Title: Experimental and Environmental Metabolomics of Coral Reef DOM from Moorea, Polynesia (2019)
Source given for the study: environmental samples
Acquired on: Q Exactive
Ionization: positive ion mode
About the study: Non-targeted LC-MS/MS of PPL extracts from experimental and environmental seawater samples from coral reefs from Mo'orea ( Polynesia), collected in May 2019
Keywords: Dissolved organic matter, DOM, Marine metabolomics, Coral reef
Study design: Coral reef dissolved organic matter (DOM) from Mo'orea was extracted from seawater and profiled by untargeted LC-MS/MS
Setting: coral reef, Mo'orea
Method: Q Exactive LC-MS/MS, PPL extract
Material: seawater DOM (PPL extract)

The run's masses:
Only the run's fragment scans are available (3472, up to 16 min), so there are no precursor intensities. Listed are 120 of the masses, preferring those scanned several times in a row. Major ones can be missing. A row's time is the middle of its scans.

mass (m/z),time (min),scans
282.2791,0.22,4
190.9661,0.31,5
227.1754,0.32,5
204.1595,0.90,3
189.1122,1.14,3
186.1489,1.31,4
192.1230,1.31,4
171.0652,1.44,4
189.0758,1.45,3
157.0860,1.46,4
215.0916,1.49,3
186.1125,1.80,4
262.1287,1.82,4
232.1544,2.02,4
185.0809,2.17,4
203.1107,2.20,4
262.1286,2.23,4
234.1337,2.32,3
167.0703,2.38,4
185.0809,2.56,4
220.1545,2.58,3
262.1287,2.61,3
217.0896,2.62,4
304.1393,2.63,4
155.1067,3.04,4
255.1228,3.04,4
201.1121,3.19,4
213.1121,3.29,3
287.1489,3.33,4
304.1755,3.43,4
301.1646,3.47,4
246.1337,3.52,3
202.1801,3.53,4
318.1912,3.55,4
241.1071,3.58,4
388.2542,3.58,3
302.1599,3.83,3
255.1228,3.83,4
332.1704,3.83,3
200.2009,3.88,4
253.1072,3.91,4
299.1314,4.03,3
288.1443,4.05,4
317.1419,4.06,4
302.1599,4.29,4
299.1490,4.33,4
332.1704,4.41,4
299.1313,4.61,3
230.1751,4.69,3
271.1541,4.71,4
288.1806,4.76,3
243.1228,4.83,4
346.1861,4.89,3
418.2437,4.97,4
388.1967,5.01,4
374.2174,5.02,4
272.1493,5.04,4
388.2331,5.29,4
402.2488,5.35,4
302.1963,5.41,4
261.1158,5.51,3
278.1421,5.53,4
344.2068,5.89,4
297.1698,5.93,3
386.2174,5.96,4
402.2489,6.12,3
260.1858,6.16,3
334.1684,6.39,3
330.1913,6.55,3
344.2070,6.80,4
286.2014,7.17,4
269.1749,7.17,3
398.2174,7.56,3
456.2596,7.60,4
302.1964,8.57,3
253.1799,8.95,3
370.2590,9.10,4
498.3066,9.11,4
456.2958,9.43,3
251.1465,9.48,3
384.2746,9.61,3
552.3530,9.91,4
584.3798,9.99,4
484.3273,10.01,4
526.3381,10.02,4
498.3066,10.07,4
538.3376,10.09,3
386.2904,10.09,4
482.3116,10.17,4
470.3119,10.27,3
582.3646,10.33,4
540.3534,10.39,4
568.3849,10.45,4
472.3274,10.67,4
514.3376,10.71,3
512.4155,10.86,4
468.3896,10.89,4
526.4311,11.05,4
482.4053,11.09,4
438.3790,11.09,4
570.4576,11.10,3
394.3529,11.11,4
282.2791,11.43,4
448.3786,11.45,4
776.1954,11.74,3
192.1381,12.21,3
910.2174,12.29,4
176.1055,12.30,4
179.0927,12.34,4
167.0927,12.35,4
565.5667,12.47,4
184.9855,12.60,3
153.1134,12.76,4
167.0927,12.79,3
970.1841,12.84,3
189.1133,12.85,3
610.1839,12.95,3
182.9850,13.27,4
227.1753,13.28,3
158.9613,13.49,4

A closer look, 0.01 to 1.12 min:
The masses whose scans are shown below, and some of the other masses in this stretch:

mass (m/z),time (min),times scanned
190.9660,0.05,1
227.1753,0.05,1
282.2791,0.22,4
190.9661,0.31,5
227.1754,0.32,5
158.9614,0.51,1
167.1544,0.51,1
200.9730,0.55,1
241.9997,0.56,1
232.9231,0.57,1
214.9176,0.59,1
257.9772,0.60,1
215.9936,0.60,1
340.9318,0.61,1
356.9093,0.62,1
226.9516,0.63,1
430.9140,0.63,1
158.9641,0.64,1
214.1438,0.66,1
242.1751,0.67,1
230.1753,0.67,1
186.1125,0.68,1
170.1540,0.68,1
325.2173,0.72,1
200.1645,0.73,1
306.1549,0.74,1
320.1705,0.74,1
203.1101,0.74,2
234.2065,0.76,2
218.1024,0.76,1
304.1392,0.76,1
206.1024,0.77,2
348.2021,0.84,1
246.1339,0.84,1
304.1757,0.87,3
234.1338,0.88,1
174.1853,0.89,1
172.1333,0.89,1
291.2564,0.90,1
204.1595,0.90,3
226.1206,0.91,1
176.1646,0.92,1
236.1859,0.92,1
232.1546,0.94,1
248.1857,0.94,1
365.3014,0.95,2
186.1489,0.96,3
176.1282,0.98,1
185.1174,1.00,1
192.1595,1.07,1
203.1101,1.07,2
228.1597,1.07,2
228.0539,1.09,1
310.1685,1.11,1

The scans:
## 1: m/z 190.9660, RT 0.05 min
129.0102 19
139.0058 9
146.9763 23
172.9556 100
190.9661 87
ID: Ion C7H5Cl2O2+, likely [M+H]+ of C7H4Cl2O2; structure open. Class: Benzene and substituted derivatives.
Structure candidates for C7H4Cl2O2 [M+H]+, most likely first: 2,4-Dichlorobenzoic acid, O=C(O)c1ccc(Cl)cc1Cl: 30%; 2,6-dichlorobenzoic acid, O=C(O)c1c(Cl)cccc1Cl: 10%; 2,5-dichlorobenzoic acid, O=C(O)c1cc(Cl)ccc1Cl: 9%; 3,4-dichlorobenzoic acid, O=C(O)c1ccc(Cl)c(Cl)c1: 5%; 2,3-dichlorobenzoic acid, O=C(O)c1cccc(Cl)c1Cl: 5%; other: 41%
Assigned peaks: 190.9661 = C7H5Cl2O2+ (precursor); 172.9556 = C7H3Cl2O+ loss of H2O; 146.9763 = C6H5Cl2+ loss of CO2

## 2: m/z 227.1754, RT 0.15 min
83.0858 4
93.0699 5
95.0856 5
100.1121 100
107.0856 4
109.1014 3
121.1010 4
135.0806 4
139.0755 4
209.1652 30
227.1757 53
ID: Ion formula C12H23N2O2+; adduct and structure open.
Assigned peaks: 227.1757 = C12H23N2O2+ (precursor); 209.1652 = C12H21N2O+ loss of H2O; 100.1121 = C6H14N+; 95.0856 = C7H11+; 93.0699 = C7H9+; 83.0858 = C6H11+

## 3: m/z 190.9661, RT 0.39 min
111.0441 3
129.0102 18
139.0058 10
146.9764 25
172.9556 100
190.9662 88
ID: Ion C7H5Cl2O2+, likely [M+H]+ of C7H4Cl2O2; structure open.
Structure candidates for C7H4Cl2O2 [M+H]+, most likely first: 2,4-Dichlorobenzoic acid, O=C(O)c1ccc(Cl)cc1Cl: 30%; 2,6-dichlorobenzoic acid, O=C(O)c1c(Cl)cccc1Cl: 10%; 2,5-dichlorobenzoic acid, O=C(O)c1cc(Cl)ccc1Cl: 9%; 3,4-dichlorobenzoic acid, O=C(O)c1ccc(Cl)c(Cl)c1: 5%; 2,3-dichlorobenzoic acid, O=C(O)c1cccc(Cl)c1Cl: 5%; other: 41%
Assigned peaks: 190.9662 = C7H5Cl2O2+ (precursor); 172.9556 = C7H3Cl2O+ loss of H2O; 146.9764 = C6H5Cl2+ loss of CO2

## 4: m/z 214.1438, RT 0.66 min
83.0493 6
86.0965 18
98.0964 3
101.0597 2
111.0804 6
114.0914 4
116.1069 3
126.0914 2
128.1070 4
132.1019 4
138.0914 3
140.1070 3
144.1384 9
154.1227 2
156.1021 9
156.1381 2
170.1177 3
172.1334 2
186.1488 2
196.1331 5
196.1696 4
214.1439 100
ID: Ion formula C11H20NO3+; adduct and structure open.
Assigned peaks: 214.1439 = C11H20NO3+ (precursor); 196.1331 = C11H18NO2+ loss of H2O; 186.1488 = C10H20NO2+ loss of CO; 172.1334 = C9H18NO2+ loss of C2H2O; 170.1177 = C9H16NO2+ loss of C2H4O; 156.1381 = C9H18NO+ loss of C2H2O2; 156.1021 = C8H14NO2+ loss of C3H6O; 154.1227 = C9H16NO+ loss of C2H4O2; 144.1384 = C8H18NO+ loss of C3H2O2; 140.1070 = C8H14NO+ loss of C3H6O2; 138.0914 = C8H12NO+ loss of C3H8O2; 132.1019 = C6H14NO2+ loss of C5H6O; 128.1070 = C7H14NO+ loss of C4H6O2; 126.0914 = C7H12NO+ loss of C4H8O2; 116.1069 = C6H14NO+ loss of C5H6O2; 114.0914 = C6H12NO+; 111.0804 = C7H11O+; 101.0597 = C5H9O2+; 98.0964 = C6H12N+; 86.0965 = C5H12N+; 83.0493 = C5H7O+

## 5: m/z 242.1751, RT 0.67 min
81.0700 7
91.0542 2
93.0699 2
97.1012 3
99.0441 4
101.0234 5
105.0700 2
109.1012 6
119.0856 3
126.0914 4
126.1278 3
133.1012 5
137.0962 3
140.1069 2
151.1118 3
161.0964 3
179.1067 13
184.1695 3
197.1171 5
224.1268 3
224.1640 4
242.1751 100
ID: Ion formula C13H24NO3+; adduct and structure open.
Assigned peaks: 242.1751 = C13H24NO3+ (precursor); 224.1640 = C13H22NO2+ loss of H2O; 197.1171 = C11H17O3+ loss of C2H7N; 184.1695 = C11H22NO+ loss of C2H2O2; 179.1067 = C11H15O2+; 161.0964 = C11H13O+; 151.1118 = C10H15O+ loss of C3H9NO2; 140.1069 = C8H14NO+; 126.1278 = C8H16N+; 126.0914 = C7H12NO+; 119.0856 = C9H11+; 109.1012 = C8H13+; 105.0700 = C8H9+; 101.0234 = C4H5O3+; 99.0441 = C5H7O2+; 97.1012 = C7H13+; 93.0699 = C7H9+; 91.0542 = C7H7+; 81.0700 = C6H9+

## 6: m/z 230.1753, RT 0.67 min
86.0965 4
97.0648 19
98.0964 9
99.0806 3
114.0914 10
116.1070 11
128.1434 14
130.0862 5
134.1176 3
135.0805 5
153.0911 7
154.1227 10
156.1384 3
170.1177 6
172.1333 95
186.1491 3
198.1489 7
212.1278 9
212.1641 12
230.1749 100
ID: Ion C12H24NO3+, likely [M+H]+ of C12H23NO3; structure open.
Assigned peaks: 230.1749 = C12H24NO3+ (precursor); 212.1641 = C12H22NO2+ loss of H2O; 198.1489 = C11H20NO2+ loss of CH4O; 172.1333 = C9H18NO2+ loss of C3H6O; 170.1177 = C9H16NO2+ loss of C3H8O; 154.1227 = C9H16NO+ loss of C3H8O2; 130.0862 = C6H12NO2+; 128.1434 = C8H18N+; 116.1070 = C6H14NO+; 114.0914 = C6H12NO+; 98.0964 = C6H12N+; 97.0648 = C6H9O+

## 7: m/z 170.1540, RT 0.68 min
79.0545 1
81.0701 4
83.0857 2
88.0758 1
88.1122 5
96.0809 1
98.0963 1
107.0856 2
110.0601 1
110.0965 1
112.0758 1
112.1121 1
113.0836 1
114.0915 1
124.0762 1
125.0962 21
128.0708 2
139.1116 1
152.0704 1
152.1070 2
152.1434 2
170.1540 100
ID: Ion formula C10H20NO+; adduct and structure open.
Assigned peaks: 170.1540 = C10H20NO+ (precursor); 152.1434 = C10H18N+ loss of H2O; 139.1116 = C9H15O+ loss of CH5N; 114.0915 = C6H12NO+ loss of C4H8; 112.1121 = C7H14N+ loss of C3H6O; 112.0758 = C6H10NO+ loss of C4H10; 110.0965 = C7H12N+ loss of C3H8O; 107.0856 = C8H11+; 98.0963 = C6H12N+ loss of C4H8O; 96.0809 = C6H10N+ loss of C4H10O; 88.1122 = C5H14N+ loss of C5H6O; 88.0758 = C4H10NO+ loss of C6H10; 83.0857 = C6H11+ loss of C4H9NO; 81.0701 = C6H9+ loss of C4H11NO; 79.0545 = C6H7+

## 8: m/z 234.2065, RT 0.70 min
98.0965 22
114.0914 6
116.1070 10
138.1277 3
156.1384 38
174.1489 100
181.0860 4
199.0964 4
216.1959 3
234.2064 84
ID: Ion formula C12H28NO3+; adduct and structure open.
Assigned peaks: 234.2064 = C12H28NO3+ (precursor); 174.1489 = C9H20NO2+ loss of C3H8O; 156.1384 = C9H18NO+; 116.1070 = C6H14NO+; 114.0914 = C6H12NO+; 98.0965 = C6H12N+

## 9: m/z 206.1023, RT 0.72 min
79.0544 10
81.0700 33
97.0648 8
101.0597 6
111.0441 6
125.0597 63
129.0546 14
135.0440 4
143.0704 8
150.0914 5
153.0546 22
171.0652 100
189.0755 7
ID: Ion C8H16NO5+, likely [M+NH4]+ of C8H12O5; structure open.
Assigned peaks: 189.0755 = C8H13O5+ loss of NH3; 171.0652 = C8H11O4+ loss of H2O + NH3; 153.0546 = C8H9O3+ loss of 2 H2O + NH3; 143.0704 = C7H11O3+ loss of CH5NO2; 135.0440 = C8H7O2+; 129.0546 = C6H9O3+ loss of C2H7NO2; 111.0441 = C6H7O2+; 101.0597 = C5H9O2+; 97.0648 = C6H9O+; 81.0700 = C6H9+; 79.0544 = C6H7+

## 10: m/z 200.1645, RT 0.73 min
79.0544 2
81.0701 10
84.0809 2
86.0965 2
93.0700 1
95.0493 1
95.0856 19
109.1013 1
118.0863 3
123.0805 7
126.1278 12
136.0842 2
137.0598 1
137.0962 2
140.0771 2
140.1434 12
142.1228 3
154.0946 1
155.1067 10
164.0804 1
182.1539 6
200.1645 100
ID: Tentative composition C11H22NO2+.
Assigned peaks: 200.1645 = C11H22NO2+ (precursor); 182.1539 = C11H20NO+ loss of H2O; 155.1067 = C9H15O2+ loss of C2H7N; 142.1228 = C8H16NO+ loss of C3H6O; 140.1434 = C9H18N+ loss of C2H4O2; 126.1278 = C8H16N+ loss of C3H6O2; 118.0863 = C5H12NO2+ loss of C6H10; 109.1013 = C8H13+ loss of C3H9NO2; 95.0856 = C7H11+; 95.0493 = C6H7O+; 93.0700 = C7H9+; 86.0965 = C5H12N+; 84.0809 = C5H10N+; 81.0701 = C6H9+; 79.0544 = C6H7+

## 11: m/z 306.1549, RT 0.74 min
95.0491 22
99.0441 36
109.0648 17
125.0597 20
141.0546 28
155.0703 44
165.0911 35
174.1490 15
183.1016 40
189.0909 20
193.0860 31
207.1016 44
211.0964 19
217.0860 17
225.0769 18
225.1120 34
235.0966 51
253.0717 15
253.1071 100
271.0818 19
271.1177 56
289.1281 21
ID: Ion formula C13H24NO7+; adduct and structure open.
Assigned peaks: 289.1281 = C13H21O7+ loss of NH3; 271.1177 = C13H19O6+ loss of H2O + NH3; 253.1071 = C13H17O5+ loss of 2 H2O + NH3; 235.0966 = C13H15O4+; 225.1120 = C12H17O4+; 225.0769 = C11H13O5+; 217.0860 = C13H13O3+; 211.0964 = C11H15O4+; 207.1016 = C12H15O3+; 193.0860 = C11H13O3+; 189.0909 = C12H13O2+; 174.1490 = C9H20NO2+; 155.0703 = C8H11O3+; 141.0546 = C7H9O3+; 109.0648 = C7H9O+; 99.0441 = C5H7O2+; 95.0491 = C6H7O+

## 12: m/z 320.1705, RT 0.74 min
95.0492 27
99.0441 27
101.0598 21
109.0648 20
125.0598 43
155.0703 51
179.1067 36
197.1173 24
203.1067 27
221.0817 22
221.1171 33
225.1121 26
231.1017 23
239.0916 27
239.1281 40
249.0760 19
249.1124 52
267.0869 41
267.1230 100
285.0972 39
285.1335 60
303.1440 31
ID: Ion C14H26NO7+, likely [M+NH4]+ of C14H22O7; structure open.
Assigned peaks: 303.1440 = C14H23O7+ loss of NH3; 285.1335 = C14H21O6+ loss of H2O + NH3; 267.1230 = C14H19O5+ loss of 2 H2O + NH3; 249.1124 = C14H17O4+; 239.1281 = C13H19O4+; 239.0916 = C12H15O5+; 231.1017 = C14H15O3+; 225.1121 = C12H17O4+; 221.1171 = C13H17O3+; 221.0817 = C12H13O4+; 203.1067 = C13H15O2+; 197.1173 = C11H17O3+; 179.1067 = C11H15O2+; 155.0703 = C8H11O3+; 109.0648 = C7H9O+; 101.0598 = C5H9O2+; 99.0441 = C5H7O2+; 95.0492 = C6H7O+

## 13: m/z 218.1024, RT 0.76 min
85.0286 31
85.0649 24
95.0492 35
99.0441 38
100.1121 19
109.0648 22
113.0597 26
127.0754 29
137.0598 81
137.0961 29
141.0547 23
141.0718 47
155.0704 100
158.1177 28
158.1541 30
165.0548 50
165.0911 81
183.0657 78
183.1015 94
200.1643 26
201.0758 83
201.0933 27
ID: Ion formula C9H16NO5+; adduct and structure open.
Assigned peaks: 201.0758 = C9H13O5+ loss of NH3; 183.0657 = C9H11O4+ loss of H2O + NH3; 165.0548 = C9H9O3+ loss of 2 H2O + NH3; 155.0704 = C8H11O3+ loss of CH5NO2; 141.0547 = C7H9O3+ loss of C2H7NO2; 137.0598 = C8H9O2+; 113.0597 = C6H9O2+; 109.0648 = C7H9O+; 99.0441 = C5H7O2+; 95.0492 = C6H7O+; 85.0649 = C5H9O+; 85.0286 = C4H5O2+

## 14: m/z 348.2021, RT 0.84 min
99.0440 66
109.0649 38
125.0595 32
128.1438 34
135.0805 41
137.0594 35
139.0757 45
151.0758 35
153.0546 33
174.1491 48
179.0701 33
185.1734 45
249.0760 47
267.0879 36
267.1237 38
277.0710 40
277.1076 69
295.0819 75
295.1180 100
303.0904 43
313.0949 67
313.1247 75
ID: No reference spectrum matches. No confident formula. Low-mass fragments fit 174.1491 C9H20NO2+, 128.1438 C8H18N+, 109.0649 C7H9O+, 99.0440 C5H7O2+.

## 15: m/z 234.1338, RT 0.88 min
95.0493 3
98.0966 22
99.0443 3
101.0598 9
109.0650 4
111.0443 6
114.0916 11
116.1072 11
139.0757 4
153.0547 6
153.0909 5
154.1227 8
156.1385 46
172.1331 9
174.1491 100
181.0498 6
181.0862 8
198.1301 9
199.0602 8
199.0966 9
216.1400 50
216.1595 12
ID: Ion formula C10H20NO5+; adduct and structure open.
Assigned peaks: 199.0966 = C10H15O4+ loss of H2O + NH3; 181.0862 = C10H13O3+ loss of 2 H2O + NH3; 172.1331 = C9H18NO2+ loss of CH2O3; 156.1385 = C9H18NO+ loss of CH2O4; 154.1227 = C9H16NO+ loss of CH4O4; 153.0547 = C8H9O3+; 111.0443 = C6H7O2+; 101.0598 = C5H9O2+

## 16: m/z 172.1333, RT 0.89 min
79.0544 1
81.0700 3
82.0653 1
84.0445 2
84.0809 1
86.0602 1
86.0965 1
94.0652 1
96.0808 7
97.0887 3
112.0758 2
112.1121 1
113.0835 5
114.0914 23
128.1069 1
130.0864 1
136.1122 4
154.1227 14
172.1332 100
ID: Ion formula C9H18NO2+; adduct and structure open.
Assigned peaks: 172.1332 = C9H18NO2+ (precursor); 154.1227 = C9H16NO+ loss of H2O; 136.1122 = C9H14N+ loss of 2 H2O; 130.0864 = C6H12NO2+ loss of C3H6; 128.1069 = C7H14NO+ loss of C2H4O; 114.0914 = C6H12NO+ loss of C3H6O; 112.1121 = C7H14N+ loss of C2H4O2; 112.0758 = C6H10NO+ loss of C3H8O; 96.0808 = C6H10N+ loss of C3H8O2; 94.0652 = C6H8N+; 86.0965 = C5H12N+ loss of C4H6O2; 84.0809 = C5H10N+ loss of C4H8O2; 84.0445 = C4H6NO+ loss of C5H12O; 82.0653 = C5H8N+ loss of C4H10O2; 81.0700 = C6H9+ loss of C3H9NO2; 79.0544 = C6H7+

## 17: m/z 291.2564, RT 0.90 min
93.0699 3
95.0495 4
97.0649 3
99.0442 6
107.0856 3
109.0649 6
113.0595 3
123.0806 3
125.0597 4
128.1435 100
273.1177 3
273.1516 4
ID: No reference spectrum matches. No confident formula. Low-mass fragments fit 128.1435 C8H18N+.

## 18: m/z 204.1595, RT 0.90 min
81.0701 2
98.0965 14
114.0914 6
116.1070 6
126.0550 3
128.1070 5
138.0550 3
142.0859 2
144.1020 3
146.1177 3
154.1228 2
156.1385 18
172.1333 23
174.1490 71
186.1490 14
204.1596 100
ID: Ion formula C10H22NO3+; adduct and structure open.
Assigned peaks: 204.1596 = C10H22NO3+ (precursor); 186.1490 = C10H20NO2+ loss of H2O; 174.1490 = C9H20NO2+ loss of CH2O; 172.1333 = C9H18NO2+ loss of CH4O; 156.1385 = C9H18NO+ loss of CH4O2; 146.1177 = C7H16NO2+ loss of C3H6O; 128.1070 = C7H14NO+ loss of C3H8O2; 116.1070 = C6H14NO+ loss of C4H8O2; 114.0914 = C6H12NO+ loss of C4H10O2; 98.0965 = C6H12N+

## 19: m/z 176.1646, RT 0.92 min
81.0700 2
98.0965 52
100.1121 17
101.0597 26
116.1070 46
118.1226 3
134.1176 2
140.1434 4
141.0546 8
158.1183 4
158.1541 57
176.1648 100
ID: Ion C9H22NO2+, likely [M+H]+ of C9H21NO2; structure open.
Structure candidates for C9H21NO2 [M+H]+, most likely first: 1-[2-hydroxypropyl(propyl)amino]propan-2-ol, CCCN(CC(C)O)CC(C)O: 13%; other: 87%
Assigned peaks: 176.1648 = C9H22NO2+ (precursor); 158.1541 = C9H20NO+ loss of H2O; 140.1434 = C9H18N+ loss of 2 H2O; 118.1226 = C6H16NO+ loss of C3H6O; 116.1070 = C6H14NO+ loss of C3H8O; 100.1121 = C6H14N+ loss of C3H8O2; 98.0965 = C6H12N+

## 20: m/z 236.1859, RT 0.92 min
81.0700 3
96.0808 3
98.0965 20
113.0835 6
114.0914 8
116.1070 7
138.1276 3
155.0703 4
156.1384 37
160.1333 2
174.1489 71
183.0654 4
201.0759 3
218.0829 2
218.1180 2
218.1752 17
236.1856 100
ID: Ion C11H26NO4+, likely [M+H]+ of C11H25NO4; structure open.
Structure candidates for C11H25NO4 [M+H]+, most likely first: CC(O)CN(CC(C)O)CC(C)OCCO: 38%; other: 62%
Assigned peaks: 236.1856 = C11H26NO4+ (precursor); 218.1752 = C11H24NO3+ loss of H2O; 174.1489 = C9H20NO2+ loss of C2H6O2; 156.1384 = C9H18NO+; 138.1276 = C9H16N+; 116.1070 = C6H14NO+; 114.0914 = C6H12NO+; 98.0965 = C6H12N+; 96.0808 = C6H10N+; 81.0700 = C6H9+

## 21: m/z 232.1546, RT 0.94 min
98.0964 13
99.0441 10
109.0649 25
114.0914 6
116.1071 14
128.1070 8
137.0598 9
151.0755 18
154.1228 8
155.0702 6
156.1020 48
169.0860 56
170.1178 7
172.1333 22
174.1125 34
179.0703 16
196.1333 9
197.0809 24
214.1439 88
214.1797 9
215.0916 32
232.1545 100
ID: Ion formula C11H22NO4+; adduct and structure open.
Assigned peaks: 232.1545 = C11H22NO4+ (precursor); 214.1439 = C11H20NO3+ loss of H2O; 196.1333 = C11H18NO2+ loss of 2 H2O; 174.1125 = C8H16NO3+ loss of C3H6O; 172.1333 = C9H18NO2+ loss of C2H4O2; 170.1178 = C9H16NO2+ loss of C2H6O2; 169.0860 = C9H13O3+; 156.1020 = C8H14NO2+ loss of C3H8O2; 155.0702 = C8H11O3+; 154.1228 = C9H16NO+ loss of C2H6O3; 137.0598 = C8H9O2+; 128.1070 = C7H14NO+; 116.1071 = C6H14NO+; 114.0914 = C6H12NO+; 109.0649 = C7H9O+; 99.0441 = C5H7O2+; 98.0964 = C6H12N+

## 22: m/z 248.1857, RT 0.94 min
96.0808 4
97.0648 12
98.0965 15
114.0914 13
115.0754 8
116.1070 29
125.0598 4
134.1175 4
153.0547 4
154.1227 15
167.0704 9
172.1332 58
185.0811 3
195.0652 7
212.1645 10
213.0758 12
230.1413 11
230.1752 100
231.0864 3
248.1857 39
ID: Ion C12H26NO4+, likely [M+H]+ of C12H25NO4; structure open.
Structure candidates for C12H25NO4 [M+H]+, most likely first: 6-[bis(2-hydroxypropyl)amino]hexanoic acid, CC(O)CN(CCCCCC(=O)O)CC(C)O: 14%; other: 86%
Assigned peaks: 248.1857 = C12H26NO4+ (precursor); 230.1752 = C12H24NO3+ loss of H2O; 212.1645 = C12H22NO2+ loss of 2 H2O; 172.1332 = C9H18NO2+ loss of C3H8O2; 154.1227 = C9H16NO+; 116.1070 = C6H14NO+; 115.0754 = C6H11O2+; 114.0914 = C6H12NO+; 98.0965 = C6H12N+; 97.0648 = C6H9O+; 96.0808 = C6H10N+

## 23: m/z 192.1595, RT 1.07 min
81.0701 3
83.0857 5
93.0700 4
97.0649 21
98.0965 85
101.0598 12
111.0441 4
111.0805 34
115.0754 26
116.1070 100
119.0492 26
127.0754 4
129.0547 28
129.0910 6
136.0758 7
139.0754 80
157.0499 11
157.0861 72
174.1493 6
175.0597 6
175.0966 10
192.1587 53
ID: Ion C9H22NO3+, likely [M+H]+ of C9H21NO3; structure open.
Assigned peaks: 192.1587 = C9H22NO3+ (precursor); 174.1493 = C9H20NO2+ loss of H2O; 129.0910 = C7H13O2+; 116.1070 = C6H14NO+ loss of C3H8O2; 115.0754 = C6H11O2+; 111.0805 = C7H11O+; 101.0598 = C5H9O2+; 98.0965 = C6H12N+; 97.0649 = C6H9O+; 83.0857 = C6H11+

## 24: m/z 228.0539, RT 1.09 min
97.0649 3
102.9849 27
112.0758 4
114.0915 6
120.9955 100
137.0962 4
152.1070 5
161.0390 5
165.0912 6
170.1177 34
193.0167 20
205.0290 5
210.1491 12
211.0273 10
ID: Ion C6H14NO6S+, likely [M+NH4]+ of C6H10O6S; structure open.
Assigned peaks: 211.0273 = C6H11O6S+ loss of NH3; 193.0167 = C6H9O5S+ loss of H2O + NH3; 120.9955 = C3H5O3S+; 102.9849 = C3H3O2S+

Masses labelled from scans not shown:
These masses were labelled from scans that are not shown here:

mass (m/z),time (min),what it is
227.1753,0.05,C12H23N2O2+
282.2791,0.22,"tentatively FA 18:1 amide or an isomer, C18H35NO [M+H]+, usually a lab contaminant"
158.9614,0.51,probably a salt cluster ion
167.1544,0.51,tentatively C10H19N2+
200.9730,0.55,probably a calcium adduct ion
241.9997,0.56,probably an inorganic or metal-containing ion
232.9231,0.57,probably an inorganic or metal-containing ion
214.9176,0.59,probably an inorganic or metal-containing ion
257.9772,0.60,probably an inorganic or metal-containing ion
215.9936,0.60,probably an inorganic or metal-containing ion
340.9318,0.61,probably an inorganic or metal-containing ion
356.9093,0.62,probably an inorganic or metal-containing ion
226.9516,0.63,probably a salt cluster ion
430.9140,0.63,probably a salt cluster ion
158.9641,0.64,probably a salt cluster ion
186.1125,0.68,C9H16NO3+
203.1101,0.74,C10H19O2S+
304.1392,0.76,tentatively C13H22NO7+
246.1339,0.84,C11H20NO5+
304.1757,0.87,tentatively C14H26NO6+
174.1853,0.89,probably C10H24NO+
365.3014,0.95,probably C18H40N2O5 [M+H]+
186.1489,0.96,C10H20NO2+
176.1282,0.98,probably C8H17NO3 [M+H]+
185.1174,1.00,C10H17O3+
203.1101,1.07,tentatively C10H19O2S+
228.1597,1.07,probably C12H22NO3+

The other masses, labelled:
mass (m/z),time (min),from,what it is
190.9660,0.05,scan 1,probably C7H4Cl2O2 [M+H]+
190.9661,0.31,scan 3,probably C7H4Cl2O2 [M+H]+
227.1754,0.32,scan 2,C12H23N2O2+
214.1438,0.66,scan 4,C11H20NO3+
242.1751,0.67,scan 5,C13H24NO3+
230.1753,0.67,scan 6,probably C12H23NO3 [M+H]+
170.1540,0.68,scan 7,C10H20NO+
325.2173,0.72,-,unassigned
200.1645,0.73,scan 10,tentatively C11H22NO2+
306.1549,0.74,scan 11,C13H24NO7+
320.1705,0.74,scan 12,probably C14H22O7 [M+NH4]+
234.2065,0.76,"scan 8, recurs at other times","C12H28NO3+ (perhaps background, or a peak's tail)"
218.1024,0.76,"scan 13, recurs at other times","C9H16NO5+ (perhaps background, or a peak's tail)"
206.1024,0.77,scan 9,probably C8H12O5 [M+NH4]+
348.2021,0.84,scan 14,unassigned
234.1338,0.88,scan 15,C10H20NO5+
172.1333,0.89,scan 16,C9H18NO2+
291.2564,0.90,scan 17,unassigned
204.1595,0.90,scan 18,C10H22NO3+
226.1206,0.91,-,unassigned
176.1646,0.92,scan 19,probably C9H21NO2 [M+H]+
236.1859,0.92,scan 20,probably C11H25NO4 [M+H]+
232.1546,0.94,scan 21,C11H22NO4+
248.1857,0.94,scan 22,probably C12H25NO4 [M+H]+
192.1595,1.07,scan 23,probably C9H21NO3 [M+H]+
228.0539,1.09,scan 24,probably C6H10O6S [M+NH4]+
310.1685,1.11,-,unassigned